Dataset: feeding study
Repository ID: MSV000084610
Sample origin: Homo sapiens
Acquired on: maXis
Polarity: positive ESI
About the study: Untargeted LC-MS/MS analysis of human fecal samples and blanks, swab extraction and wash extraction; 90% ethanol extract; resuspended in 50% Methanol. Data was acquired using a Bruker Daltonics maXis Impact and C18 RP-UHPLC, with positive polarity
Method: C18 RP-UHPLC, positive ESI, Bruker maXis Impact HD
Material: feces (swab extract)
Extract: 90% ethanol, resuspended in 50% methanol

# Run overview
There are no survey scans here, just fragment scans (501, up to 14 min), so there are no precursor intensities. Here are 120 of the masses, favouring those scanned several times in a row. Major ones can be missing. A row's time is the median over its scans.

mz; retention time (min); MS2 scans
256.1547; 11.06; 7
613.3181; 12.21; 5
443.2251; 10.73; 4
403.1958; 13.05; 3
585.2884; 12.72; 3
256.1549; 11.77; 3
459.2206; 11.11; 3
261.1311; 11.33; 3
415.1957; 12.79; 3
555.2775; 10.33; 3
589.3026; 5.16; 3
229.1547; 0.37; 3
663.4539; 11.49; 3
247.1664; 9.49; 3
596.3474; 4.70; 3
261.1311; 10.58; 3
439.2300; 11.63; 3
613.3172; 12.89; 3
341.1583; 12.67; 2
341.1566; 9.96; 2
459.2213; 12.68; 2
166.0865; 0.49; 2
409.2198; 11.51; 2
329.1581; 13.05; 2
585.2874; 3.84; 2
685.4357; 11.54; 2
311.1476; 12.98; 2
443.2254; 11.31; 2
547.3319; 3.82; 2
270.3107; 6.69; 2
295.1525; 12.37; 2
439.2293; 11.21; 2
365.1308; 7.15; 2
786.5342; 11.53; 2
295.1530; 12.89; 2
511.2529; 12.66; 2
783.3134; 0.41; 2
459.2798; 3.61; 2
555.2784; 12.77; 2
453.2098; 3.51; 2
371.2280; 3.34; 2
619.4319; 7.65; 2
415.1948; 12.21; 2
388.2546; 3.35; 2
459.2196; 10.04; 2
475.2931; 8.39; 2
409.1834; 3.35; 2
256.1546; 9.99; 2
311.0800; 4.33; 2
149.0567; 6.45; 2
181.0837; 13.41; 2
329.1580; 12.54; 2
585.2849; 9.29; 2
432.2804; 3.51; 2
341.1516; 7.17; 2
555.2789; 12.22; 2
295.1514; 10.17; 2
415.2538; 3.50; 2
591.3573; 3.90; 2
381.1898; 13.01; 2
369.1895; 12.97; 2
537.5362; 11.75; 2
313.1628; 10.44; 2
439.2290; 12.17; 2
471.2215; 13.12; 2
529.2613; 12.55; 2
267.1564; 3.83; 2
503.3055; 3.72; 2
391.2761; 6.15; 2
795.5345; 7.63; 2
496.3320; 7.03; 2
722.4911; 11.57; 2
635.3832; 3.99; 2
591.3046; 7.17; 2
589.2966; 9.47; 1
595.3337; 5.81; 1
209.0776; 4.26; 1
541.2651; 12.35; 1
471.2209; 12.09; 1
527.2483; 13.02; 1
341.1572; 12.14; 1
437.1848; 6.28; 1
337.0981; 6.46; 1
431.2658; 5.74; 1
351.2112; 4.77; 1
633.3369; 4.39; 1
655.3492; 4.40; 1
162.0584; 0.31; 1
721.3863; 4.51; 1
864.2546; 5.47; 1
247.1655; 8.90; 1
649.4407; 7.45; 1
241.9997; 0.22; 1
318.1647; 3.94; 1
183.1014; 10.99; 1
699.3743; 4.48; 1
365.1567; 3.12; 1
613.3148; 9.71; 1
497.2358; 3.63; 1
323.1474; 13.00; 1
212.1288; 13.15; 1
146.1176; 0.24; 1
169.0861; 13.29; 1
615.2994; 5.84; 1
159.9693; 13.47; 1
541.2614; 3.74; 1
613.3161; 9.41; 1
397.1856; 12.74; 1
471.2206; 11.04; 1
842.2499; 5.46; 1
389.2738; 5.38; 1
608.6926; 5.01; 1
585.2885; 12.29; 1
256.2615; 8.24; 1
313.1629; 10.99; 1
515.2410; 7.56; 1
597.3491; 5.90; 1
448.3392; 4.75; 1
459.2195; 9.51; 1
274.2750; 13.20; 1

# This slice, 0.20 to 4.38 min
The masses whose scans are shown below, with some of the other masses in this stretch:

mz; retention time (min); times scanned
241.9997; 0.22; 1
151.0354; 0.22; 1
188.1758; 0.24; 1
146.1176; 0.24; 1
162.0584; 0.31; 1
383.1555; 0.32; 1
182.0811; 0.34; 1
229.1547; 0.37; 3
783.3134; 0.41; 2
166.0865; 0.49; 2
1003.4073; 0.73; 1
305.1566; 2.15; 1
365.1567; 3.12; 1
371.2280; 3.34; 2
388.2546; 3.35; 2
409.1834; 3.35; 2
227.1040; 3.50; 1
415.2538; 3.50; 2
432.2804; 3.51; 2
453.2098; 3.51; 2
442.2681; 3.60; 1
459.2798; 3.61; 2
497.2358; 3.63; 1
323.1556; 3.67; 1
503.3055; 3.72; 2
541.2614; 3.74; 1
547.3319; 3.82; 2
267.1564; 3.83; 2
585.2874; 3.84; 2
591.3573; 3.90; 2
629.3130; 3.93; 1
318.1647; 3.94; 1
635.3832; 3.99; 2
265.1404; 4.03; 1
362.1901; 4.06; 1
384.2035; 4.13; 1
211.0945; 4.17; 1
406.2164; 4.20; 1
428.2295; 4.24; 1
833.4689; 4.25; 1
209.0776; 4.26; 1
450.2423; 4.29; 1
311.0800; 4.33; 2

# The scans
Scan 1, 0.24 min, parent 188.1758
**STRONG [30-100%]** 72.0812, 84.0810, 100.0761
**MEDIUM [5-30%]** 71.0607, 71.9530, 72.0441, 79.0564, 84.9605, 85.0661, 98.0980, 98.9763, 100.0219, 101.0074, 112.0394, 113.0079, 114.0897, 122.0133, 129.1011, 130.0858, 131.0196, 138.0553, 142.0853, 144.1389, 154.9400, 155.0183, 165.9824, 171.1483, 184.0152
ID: Likely formula C9H21N3O ([M+H]+, ion C9H22N3O+).
Ranked candidates for C9H21N3O [M+H]+: N1-Acetylspermidine, CC(=O)NCCCNCCCCN 38% | N8-Acetylspermidine, CC(=O)NCCCCNCCCN 4% | not listed 58%
Peak formulas, by exact mass: 171.1483: C9H19N2O+ loss of NH3 | 144.1389: C8H18NO+ loss of CH4N2 | 129.1011: C6H13N2O+ loss of C3H9N | 114.0897: C6H12NO+ loss of C3H10N2 | 100.0761: C5H10NO+ loss of C4H12N2 | 98.0980: C6H12N+ loss of C3H10N2O | 85.0661: C5H9O+ | 84.0810: C5H10N+ | 72.0812: C4H10N+ | 72.0441: C3H6NO+ | 71.0607: C3H7N2+

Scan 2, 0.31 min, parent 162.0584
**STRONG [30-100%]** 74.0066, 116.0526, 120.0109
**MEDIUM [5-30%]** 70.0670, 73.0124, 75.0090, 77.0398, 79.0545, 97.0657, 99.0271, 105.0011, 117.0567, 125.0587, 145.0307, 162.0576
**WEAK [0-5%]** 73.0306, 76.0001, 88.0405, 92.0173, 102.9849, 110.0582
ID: Likely formula C6H11NO2S ([M+H]+, ion C6H12NO2S+). Likely class: Carboxylic acids and derivatives.
Ranked candidates for C6H11NO2S [M+H]+: S-allyl-L-cysteine, C=CCSCC(N)C(=O)O 37% | not listed 63%
Peak formulas, by exact mass: 162.0576: precursor | 145.0307: C6H9O2S+ loss of NH3 | 120.0109: C3H6NO2S+ loss of C3H6 | 116.0526: C5H10NS+ loss of CH2O2 | 105.0011: C3H5O2S+ loss of C3H7N | 102.9849: C3H3O2S+ loss of C3H9N | 99.0271: C5H7S+ loss of CH5NO2 | 97.0657: C6H9O+ loss of H3NOS | 88.0405: C3H6NO2+ loss of C3H6S | 79.0545: C6H7+ | 77.0398: C6H5+ | 74.0066: C2H4NS+ loss of C4H8O2

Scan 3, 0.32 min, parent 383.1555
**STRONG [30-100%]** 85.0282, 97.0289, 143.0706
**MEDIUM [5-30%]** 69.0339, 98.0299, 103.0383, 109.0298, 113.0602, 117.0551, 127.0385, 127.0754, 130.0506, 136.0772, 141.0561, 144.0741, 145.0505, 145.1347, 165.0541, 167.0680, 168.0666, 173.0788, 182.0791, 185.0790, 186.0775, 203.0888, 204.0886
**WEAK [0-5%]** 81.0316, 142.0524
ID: Composition C15H27O11+; not identified further.
Peak formulas, by exact mass: 185.0790: C9H13O4+ | 165.0541: C9H9O3+ | 145.0505: C6H9O4+ | 143.0706: C7H11O3+ | 141.0561: C7H9O3+ | 127.0754: C7H11O2+ | 127.0385: C6H7O3+ | 117.0551: C5H9O3+ | 113.0602: C6H9O2+ | 109.0298: C6H5O2+ | 103.0383: C4H7O3+ | 97.0289: C5H5O2+ | 85.0282: C4H5O2+ | 69.0339: C4H5O+

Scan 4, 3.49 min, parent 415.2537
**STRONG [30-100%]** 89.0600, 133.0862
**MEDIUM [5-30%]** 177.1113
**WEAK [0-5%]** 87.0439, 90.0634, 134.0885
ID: Putatively Nonaethylene glycol (C18H38O10, [M+H]+): OCCOCCOCCOCCOCCOCCOCCOCCOCCO.
Peak formulas, by exact mass: 177.1113: C8H17O4+ (piece *CCOCCOCCOCCO) | 133.0862: C6H13O3+ (piece *CCOCCOCCO) | 89.0600: C4H9O2+ (piece *CCOCCO) | 87.0439: C4H7O2+

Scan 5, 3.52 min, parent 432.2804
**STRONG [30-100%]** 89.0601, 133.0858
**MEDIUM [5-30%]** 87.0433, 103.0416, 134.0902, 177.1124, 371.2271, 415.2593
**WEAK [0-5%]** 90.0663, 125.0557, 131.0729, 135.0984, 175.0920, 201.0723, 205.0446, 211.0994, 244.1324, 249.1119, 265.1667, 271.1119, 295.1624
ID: Comes out with scan 4, and together they fit one molecule, C18H38O10, as [M+H]+ there and [M+NH4]+ here. Likely Nonaethylene glycol, OCCOCCOCCOCCOCCOCCOCCOCCOCCO (C18H38O10, [M+NH4]+). Likely class: Organooxygen compounds.
Ranked candidates for C18H38O10 [M+NH4]+: Nonaethylene glycol, OCCOCCOCCOCCOCCOCCOCCOCCOCCO 85% | not listed 15%
Peak formulas, by exact mass: 371.2271: C16H35O9+ (piece *OCCOCCOCCOCCOCCOCCOCCOCCO) | 177.1124: C8H17O4+ (piece *CCOCCOCCOCCO) | 133.0858: C6H13O3+ (piece *CCOCCOCCO) | 89.0601: C4H9O2+ (piece *CCOCCO) | 87.0433: C4H7O2+

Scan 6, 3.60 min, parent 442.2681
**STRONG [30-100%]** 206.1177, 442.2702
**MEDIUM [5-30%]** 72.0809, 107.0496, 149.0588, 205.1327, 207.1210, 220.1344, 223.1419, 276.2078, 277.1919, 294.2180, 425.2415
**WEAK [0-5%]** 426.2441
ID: Likely formula C25H35N3O4 ([M+H]+, ion C25H36N3O4+). Likely class: Phenols.
Ranked candidates for C25H35N3O4 [M+H]+: NCCCCN(CCCNC(=O)CCc1ccc(O)cc1)C(=O)CCc1ccc(O)cc1 (in silico) 11% | O=C(CCc1ccc(O)cc1)NCCCCNCCCNC(=O)CCc1ccc(O)cc1 (in silico) 5% | not listed 84%
Peak formulas, by exact mass: 442.2702: precursor | 425.2415: C25H33N2O4+ loss of NH3 | 294.2180: C16H28N3O2+ | 277.1919: C16H25N2O2+ | 276.2078: C16H26N3O+ | 223.1419: C12H19N2O2+ | 220.1344: C13H18NO2+ | 206.1177: C12H16NO2+ | 205.1327: C12H17N2O+ | 149.0588: C9H9O2+ | 107.0496: C7H7O+ | 72.0809: C4H10N+

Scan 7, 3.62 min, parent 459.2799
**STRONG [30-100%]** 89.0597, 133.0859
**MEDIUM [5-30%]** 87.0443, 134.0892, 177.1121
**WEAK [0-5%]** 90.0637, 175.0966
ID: Tentative: decaethylene glycol (C20H42O11, [M+H]+), OCCOCCOCCOCCOCCOCCOCCOCCOCCOCCO, or a close isomer.
Peak formulas, by exact mass: 177.1121: C8H17O4+ | 175.0966: C8H15O4+ | 133.0859: C6H13O3+ | 89.0597: C4H9O2+ | 87.0443: C4H7O2+

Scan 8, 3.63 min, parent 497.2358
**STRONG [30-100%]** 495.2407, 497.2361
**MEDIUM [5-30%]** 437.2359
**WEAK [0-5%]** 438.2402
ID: Appears at about the same time as scan 7, and together they fit one molecule, C20H42O11, as [M+H]+ there and [M+K]+ here. That would make the ion C20H42KO11+.

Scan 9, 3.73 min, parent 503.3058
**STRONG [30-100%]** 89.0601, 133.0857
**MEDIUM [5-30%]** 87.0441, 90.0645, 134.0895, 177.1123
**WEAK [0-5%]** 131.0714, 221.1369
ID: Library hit: undecaethylene glycol; C22H46O12; [M+H]+; OCCOCCOCCOCCOCCOCCOCCOCCOCCOCCOCCO. Compound class: Organic oxygen compounds / Organooxygen compounds.
Peak formulas, by exact mass: 221.1369: C10H21O5+ (piece *CCOCCOCCOCCOCCO) | 177.1123: C8H17O4+ (piece *CCOCCOCCOCCO) | 133.0857: C6H13O3+ (piece *CCOCCOCCO) | 131.0714: C6H11O3+ | 89.0601: C4H9O2+ (piece *CCOCCO) | 87.0441: C4H7O2+

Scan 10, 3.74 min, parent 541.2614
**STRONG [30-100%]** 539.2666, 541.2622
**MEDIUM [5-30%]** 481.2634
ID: Elutes with scan 9, and the two masses fit one molecule, C22H46O12, as [M+H]+ there and [M+K]+ here. The ion is then C22H46KO12+.

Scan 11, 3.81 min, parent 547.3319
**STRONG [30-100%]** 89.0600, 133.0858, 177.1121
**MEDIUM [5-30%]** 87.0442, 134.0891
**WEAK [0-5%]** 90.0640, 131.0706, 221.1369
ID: Likely dodecaethylene glycol, OCCOCCOCCOCCOCCOCCOCCOCCOCCOCCOCCOCCO (C24H50O13, [M+H]+). Likely class: Organooxygen compounds.
Ranked candidates for C24H50O13 [M+H]+: dodecaethylene glycol, OCCOCCOCCOCCOCCOCCOCCOCCOCCOCCOCCOCCO 83% | not listed 17%
Peak formulas, by exact mass: 221.1369: C10H21O5+ (piece *CCOCCOCCOCCOCCO) | 177.1121: C8H17O4+ (piece *CCOCCOCCOCCO) | 133.0858: C6H13O3+ (piece *CCOCCOCCO) | 131.0706: C6H11O3+ | 89.0600: C4H9O2+ (piece *CCOCCO) | 87.0442: C4H7O2+

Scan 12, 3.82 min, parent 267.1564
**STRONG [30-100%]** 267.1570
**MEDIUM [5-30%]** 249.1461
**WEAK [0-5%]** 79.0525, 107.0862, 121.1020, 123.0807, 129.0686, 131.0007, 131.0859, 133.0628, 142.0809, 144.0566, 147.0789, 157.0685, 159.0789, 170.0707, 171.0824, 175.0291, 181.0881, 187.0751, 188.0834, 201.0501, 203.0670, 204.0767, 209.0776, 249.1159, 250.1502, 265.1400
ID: Likely formula C13H24O4 ([M+Na]+, ion C13H24NaO4+).
Ranked candidates for C13H24O4 [M+Na]+: Brassylic acid, O=C(O)CCCCCCCCCCCC(=O)O 26% | not listed 74%
Peak formulas, by exact mass: 267.1570: precursor | 249.1461: C13H22NaO3+ loss of H2O | 133.0628: C7H10NaO+ | 131.0859: C10H11+ | 121.1020: C9H13+ | 107.0862: C8H11+

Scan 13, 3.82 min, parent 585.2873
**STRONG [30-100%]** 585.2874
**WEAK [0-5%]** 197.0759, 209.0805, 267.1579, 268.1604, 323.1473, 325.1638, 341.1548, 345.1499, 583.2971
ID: Elutes with scan 11, and together they fit one molecule, C24H50O13, as [M+H]+ there and [M+K]+ here. That would make the ion C24H50KO13+.

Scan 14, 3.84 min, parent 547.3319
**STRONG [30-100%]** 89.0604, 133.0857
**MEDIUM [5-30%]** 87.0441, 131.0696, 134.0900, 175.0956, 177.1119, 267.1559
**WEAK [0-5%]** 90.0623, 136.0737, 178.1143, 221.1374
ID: Likely dodecaethylene glycol, OCCOCCOCCOCCOCCOCCOCCOCCOCCOCCOCCOCCO (C24H50O13, [M+H]+). Likely class: Organooxygen compounds.
Ranked candidates for C24H50O13 [M+H]+: dodecaethylene glycol, OCCOCCOCCOCCOCCOCCOCCOCCOCCOCCOCCOCCO 81% | not listed 19%
Peak formulas, by exact mass: 221.1374: C10H21O5+ (piece *CCOCCOCCOCCOCCO) | 177.1119: C8H17O4+ (piece *CCOCCOCCOCCO) | 175.0956: C8H15O4+ | 133.0857: C6H13O3+ (piece *CCOCCOCCO) | 131.0696: C6H11O3+ | 89.0604: C4H9O2+ (piece *CCOCCO) | 87.0441: C4H7O2+

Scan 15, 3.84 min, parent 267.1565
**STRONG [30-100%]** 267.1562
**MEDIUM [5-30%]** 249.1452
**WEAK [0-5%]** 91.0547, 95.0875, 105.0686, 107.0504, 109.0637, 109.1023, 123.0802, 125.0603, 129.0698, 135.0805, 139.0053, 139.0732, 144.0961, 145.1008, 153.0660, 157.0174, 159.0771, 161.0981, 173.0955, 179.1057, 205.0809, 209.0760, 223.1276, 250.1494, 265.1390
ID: Composition C15H23O4+; not identified further. A better scan would help confirm this.

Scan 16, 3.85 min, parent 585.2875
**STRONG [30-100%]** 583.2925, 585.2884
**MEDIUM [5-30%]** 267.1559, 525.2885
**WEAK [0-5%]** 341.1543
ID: Appears at about the same time as scan 11, and together they fit one molecule, C24H50O13, as [M+H]+ there and [M+K]+ here. That would make the ion C24H50KO13+.

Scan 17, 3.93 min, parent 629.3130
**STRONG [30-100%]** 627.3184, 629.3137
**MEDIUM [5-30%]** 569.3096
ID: Best ion formula, uncertain: C26H54KO14+. This ion alone may not settle the call.

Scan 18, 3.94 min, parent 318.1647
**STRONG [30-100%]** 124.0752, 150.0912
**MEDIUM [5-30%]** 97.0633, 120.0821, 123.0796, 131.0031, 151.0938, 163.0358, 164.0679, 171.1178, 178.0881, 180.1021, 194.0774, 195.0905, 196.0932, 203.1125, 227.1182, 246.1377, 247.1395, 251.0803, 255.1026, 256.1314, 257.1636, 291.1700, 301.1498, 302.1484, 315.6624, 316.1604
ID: Best ion formula, uncertain: C16H25NNaO4+. This ion alone may not settle the call.
Peak formulas, by exact mass: 196.0932: C8H15NNaO3+ | 194.0774: C8H13NNaO3+ | 180.1021: C10H14NO2+ | 178.0881: C10H12NO2+ | 171.1178: C13H15+ | 164.0679: C7H11NNaO2+ | 163.0358: C7H8NaO3+ | 150.0912: C9H12NO+ | 124.0752: C7H10NO+ | 120.0821: C8H10N+

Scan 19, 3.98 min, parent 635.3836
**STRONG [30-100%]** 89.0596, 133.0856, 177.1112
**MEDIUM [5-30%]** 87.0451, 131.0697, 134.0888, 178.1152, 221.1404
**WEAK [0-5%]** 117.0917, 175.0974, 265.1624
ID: Likely HO-PEG14-OH, OCCOCCOCCOCCOCCOCCOCCOCCOCCOCCOCCOCCOCCOCCO (C28H58O15, [M+H]+). Likely class: Organooxygen compounds.
Ranked candidates for C28H58O15 [M+H]+: HO-PEG14-OH, OCCOCCOCCOCCOCCOCCOCCOCCOCCOCCOCCOCCOCCOCCO 81% | not listed 19%
Peak formulas, by exact mass: 221.1404: C10H21O5+ (piece *CCOCCOCCOCCOCCO) | 177.1112: C8H17O4+ (piece *CCOCCOCCOCCO) | 175.0974: C8H15O4+ | 133.0856: C6H13O3+ (piece *CCOCCOCCO) | 131.0697: C6H11O3+ | 117.0917: C6H13O2+ | 89.0596: C4H9O2+ (piece *CCOCCO) | 87.0451: C4H7O2+

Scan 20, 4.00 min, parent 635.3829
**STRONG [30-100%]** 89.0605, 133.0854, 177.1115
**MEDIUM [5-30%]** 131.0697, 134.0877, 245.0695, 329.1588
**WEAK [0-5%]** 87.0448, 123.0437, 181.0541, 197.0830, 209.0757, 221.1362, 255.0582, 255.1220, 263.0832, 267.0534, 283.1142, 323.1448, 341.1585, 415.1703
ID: [M+H]+ of C28H58O15; best candidate, uncertain: HO-PEG14-OH, OCCOCCOCCOCCOCCOCCOCCOCCOCCOCCOCCOCCOCCOCCO. Likely class: Organooxygen compounds.
Ranked candidates for C28H58O15 [M+H]+: HO-PEG14-OH, OCCOCCOCCOCCOCCOCCOCCOCCOCCOCCOCCOCCOCCOCCO 63% | not listed 37%
Peak formulas, by exact mass: 341.1585: C17H25O7+ | 329.1588: C16H25O7+ | 177.1115: C8H17O4+ | 133.0854: C6H13O3+ | 131.0697: C6H11O3+ | 89.0605: C4H9O2+

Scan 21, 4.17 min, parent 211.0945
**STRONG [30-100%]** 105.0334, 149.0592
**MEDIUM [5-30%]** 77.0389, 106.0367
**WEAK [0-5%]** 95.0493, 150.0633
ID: Likely 2-(2-Hydroxyethoxy)ethyl benzoate, O=C(OCCOCCO)c1ccccc1 (C11H14O4, [M+H]+). Likely class: Benzene and substituted derivatives.
Ranked candidates for C11H14O4 [M+H]+: 2-(2-Hydroxyethoxy)ethyl benzoate, O=C(OCCOCCO)c1ccccc1 75% | not listed 25%
Peak formulas, by exact mass: 149.0592: C9H9O2+ (piece *CCOC(=O)c1ccccc1) | 105.0334: C7H5O+ benzoyl | 77.0389: C6H5+ phenyl

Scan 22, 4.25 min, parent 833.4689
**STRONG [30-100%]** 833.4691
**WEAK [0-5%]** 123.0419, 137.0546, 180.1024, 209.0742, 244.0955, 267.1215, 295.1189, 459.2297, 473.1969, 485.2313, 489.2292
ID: Best ion formula, uncertain: C36H74NaO19+. This ion alone may not settle the call.

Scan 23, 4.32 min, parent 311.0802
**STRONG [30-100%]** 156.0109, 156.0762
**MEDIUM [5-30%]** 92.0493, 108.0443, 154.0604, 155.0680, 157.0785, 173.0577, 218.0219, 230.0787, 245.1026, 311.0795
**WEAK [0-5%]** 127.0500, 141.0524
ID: Likely Sulfadimethoxine, COc1cc(NS(=O)(=O)c2ccc(N)cc2)nc(OC)n1 (C12H14N4O4S, [M+H]+). Likely class: Benzene and substituted derivatives.
Ranked candidates for C12H14N4O4S [M+H]+: Sulfadimethoxine, COc1cc(NS(=O)(=O)c2ccc(N)cc2)nc(OC)n1 79% | sulphamoprine, COc1cc(OC)nc(NS(=O)(=O)c2ccc(N)cc2)n1 9% | Sulfadoxine, COc1ncnc(NS(=O)(=O)c2ccc(N)cc2)c1OC 5% | not listed 7%
Peak formulas, by exact mass: 311.0795: precursor | 245.1026: C12H13N4O2+ loss of H2O2S | 156.0762: C6H10N3O2+ (piece *Nc1cc(OC)nc(OC)n1) | 156.0109: C6H6NO2S+ (piece *S(=O)(=O)c1ccc(N)cc1) | 154.0604: C6H8N3O2+ (piece *Nc1cc(OC)nc(OC)n1) | 108.0443: C6H6NO+ | 92.0493: C6H6N+ (piece *c1ccc(N)cc1)

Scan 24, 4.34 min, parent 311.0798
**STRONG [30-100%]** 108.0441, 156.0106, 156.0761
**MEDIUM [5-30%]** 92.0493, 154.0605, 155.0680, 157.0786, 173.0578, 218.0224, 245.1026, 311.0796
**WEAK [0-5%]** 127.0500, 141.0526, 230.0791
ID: Likely Sulfadimethoxine, COc1cc(NS(=O)(=O)c2ccc(N)cc2)nc(OC)n1 (C12H14N4O4S, [M+H]+). Likely class: Benzene and substituted derivatives.
Ranked candidates for C12H14N4O4S [M+H]+: Sulfadimethoxine, COc1cc(NS(=O)(=O)c2ccc(N)cc2)nc(OC)n1 79% | sulphamoprine, COc1cc(OC)nc(NS(=O)(=O)c2ccc(N)cc2)n1 9% | Sulfadoxine, COc1ncnc(NS(=O)(=O)c2ccc(N)cc2)c1OC 5% | not listed 7%
Peak formulas, by exact mass: 311.0796: precursor | 245.1026: C12H13N4O2+ loss of H2O2S | 218.0224: C6H8N3O4S+ (piece *S(=O)(=O)Nc1cc(OC)nc(OC)n1) | 156.0761: C6H10N3O2+ (piece *Nc1cc(OC)nc(OC)n1) | 156.0106: C6H6NO2S+ (piece *S(=O)(=O)c1ccc(N)cc1) | 154.0605: C6H8N3O2+ (piece *Nc1cc(OC)nc(OC)n1) | 108.0441: C6H6NO+ | 92.0493: C6H6N+ (piece *c1ccc(N)cc1)

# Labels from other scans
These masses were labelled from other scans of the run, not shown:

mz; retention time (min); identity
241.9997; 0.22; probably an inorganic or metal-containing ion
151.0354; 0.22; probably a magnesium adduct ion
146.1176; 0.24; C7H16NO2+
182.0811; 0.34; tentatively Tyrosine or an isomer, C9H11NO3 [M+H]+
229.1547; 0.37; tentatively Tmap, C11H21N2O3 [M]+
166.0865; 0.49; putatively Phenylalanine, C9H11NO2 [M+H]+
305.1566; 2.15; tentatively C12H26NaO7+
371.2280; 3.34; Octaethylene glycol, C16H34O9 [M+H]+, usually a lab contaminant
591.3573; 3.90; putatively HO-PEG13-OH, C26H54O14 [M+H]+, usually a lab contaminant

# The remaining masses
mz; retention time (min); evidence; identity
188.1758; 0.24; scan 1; probably C9H21N3O [M+H]+
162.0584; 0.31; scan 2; probably C6H11NO2S [M+H]+
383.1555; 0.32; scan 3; C15H27O11+
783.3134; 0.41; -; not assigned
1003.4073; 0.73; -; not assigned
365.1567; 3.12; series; probably a PEG-type polymer or detergent, one of a series 44.026 Da apart in neutral mass
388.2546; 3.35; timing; probably [M+NH4]+ of the molecule that gives 371.2280 (Octaethylene glycol), usually a lab contaminant
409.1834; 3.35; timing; probably [M+K]+ of the molecule that gives 371.2280 (Octaethylene glycol), usually a lab contaminant
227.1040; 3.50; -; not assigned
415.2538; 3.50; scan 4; putatively Nonaethylene glycol, C18H38O10 [M+H]+, usually a lab contaminant
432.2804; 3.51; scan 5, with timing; probably [M+NH4]+ of the molecule that gives 415.2538 (putatively Nonaethylene glycol), usually a lab contaminant
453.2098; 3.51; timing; probably [M+K]+ of the molecule that gives 415.2538 (putatively Nonaethylene glycol), usually a lab contaminant
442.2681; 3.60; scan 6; probably C25H35N3O4 [M+H]+
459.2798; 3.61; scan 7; tentatively decaethylene glycol or an isomer, C20H42O11 [M+H]+, usually a lab contaminant
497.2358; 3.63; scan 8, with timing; probably [M+K]+ of the molecule that gives 459.2798 (tentatively decaethylene glycol or an isomer), usually a lab contaminant
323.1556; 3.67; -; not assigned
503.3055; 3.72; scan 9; putatively undecaethylene glycol, C22H46O12 [M+H]+, usually a lab contaminant
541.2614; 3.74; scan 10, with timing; probably [M+K]+ of the molecule that gives 503.3055 (putatively undecaethylene glycol), usually a lab contaminant
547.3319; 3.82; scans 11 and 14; likely dodecaethylene glycol, C24H50O13 [M+H]+, usually a lab contaminant
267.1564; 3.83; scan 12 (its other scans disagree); probably C13H24O4 [M+Na]+
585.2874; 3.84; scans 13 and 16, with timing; probably [M+K]+ of the molecule that gives 547.3319 (likely dodecaethylene glycol), usually a lab contaminant
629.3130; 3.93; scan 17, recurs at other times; tentatively C26H54KO14+ (perhaps background, or a peak's tail)
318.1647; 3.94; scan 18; tentatively C16H25NNaO4+
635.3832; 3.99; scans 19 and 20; likely HO-PEG14-OH, C28H58O15 [M+H]+, usually a lab contaminant
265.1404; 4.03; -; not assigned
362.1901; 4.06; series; probably a PEG-type polymer or detergent, one of a series 44.026 Da apart in neutral mass
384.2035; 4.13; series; probably a PEG-type polymer or detergent, one of a series 44.026 Da apart in neutral mass
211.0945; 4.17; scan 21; likely 2-(2-Hydroxyethoxy)ethyl benzoate, C11H14O4 [M+H]+, usually a lab contaminant
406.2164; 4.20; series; probably a PEG-type polymer or detergent, one of a series 44.026 Da apart in neutral mass
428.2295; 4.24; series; probably a PEG-type polymer or detergent, one of a series 44.026 Da apart in neutral mass
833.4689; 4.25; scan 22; tentatively C36H74NaO19+
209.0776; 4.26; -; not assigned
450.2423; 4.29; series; probably a PEG-type polymer or detergent, one of a series 44.026 Da apart in neutral mass
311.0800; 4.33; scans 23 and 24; likely Sulfadimethoxine, C12H14N4O4S [M+H]+, often an added standard

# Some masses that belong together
- At 3.34 min, 3 masses probably come from one molecule, Octaethylene glycol (C16H34O9), usually a lab contaminant: 371.2280 [M+H]+, 388.2546 [M+NH4]+ and 409.1834 [M+K]+.
- At 3.50 min, 3 masses probably come from one molecule, putatively Nonaethylene glycol (C18H38O10), usually a lab contaminant: 415.2538 [M+H]+, 432.2804 [M+NH4]+ and 453.2098 [M+K]+.
- At 3.61 min, 2 masses probably come from one molecule, tentatively decaethylene glycol or an isomer (C20H42O11), usually a lab contaminant: 459.2798 [M+H]+ and 497.2358 [M+K]+.
- At 3.72 min, 2 masses probably come from one molecule, putatively undecaethylene glycol (C22H46O12), usually a lab contaminant: 503.3055 [M+H]+ and 541.2614 [M+K]+.
- At 3.82 min, 2 masses probably come from one molecule, likely dodecaethylene glycol (C24H50O13), usually a lab contaminant: 547.3319 [M+H]+ and 585.2874 [M+K]+.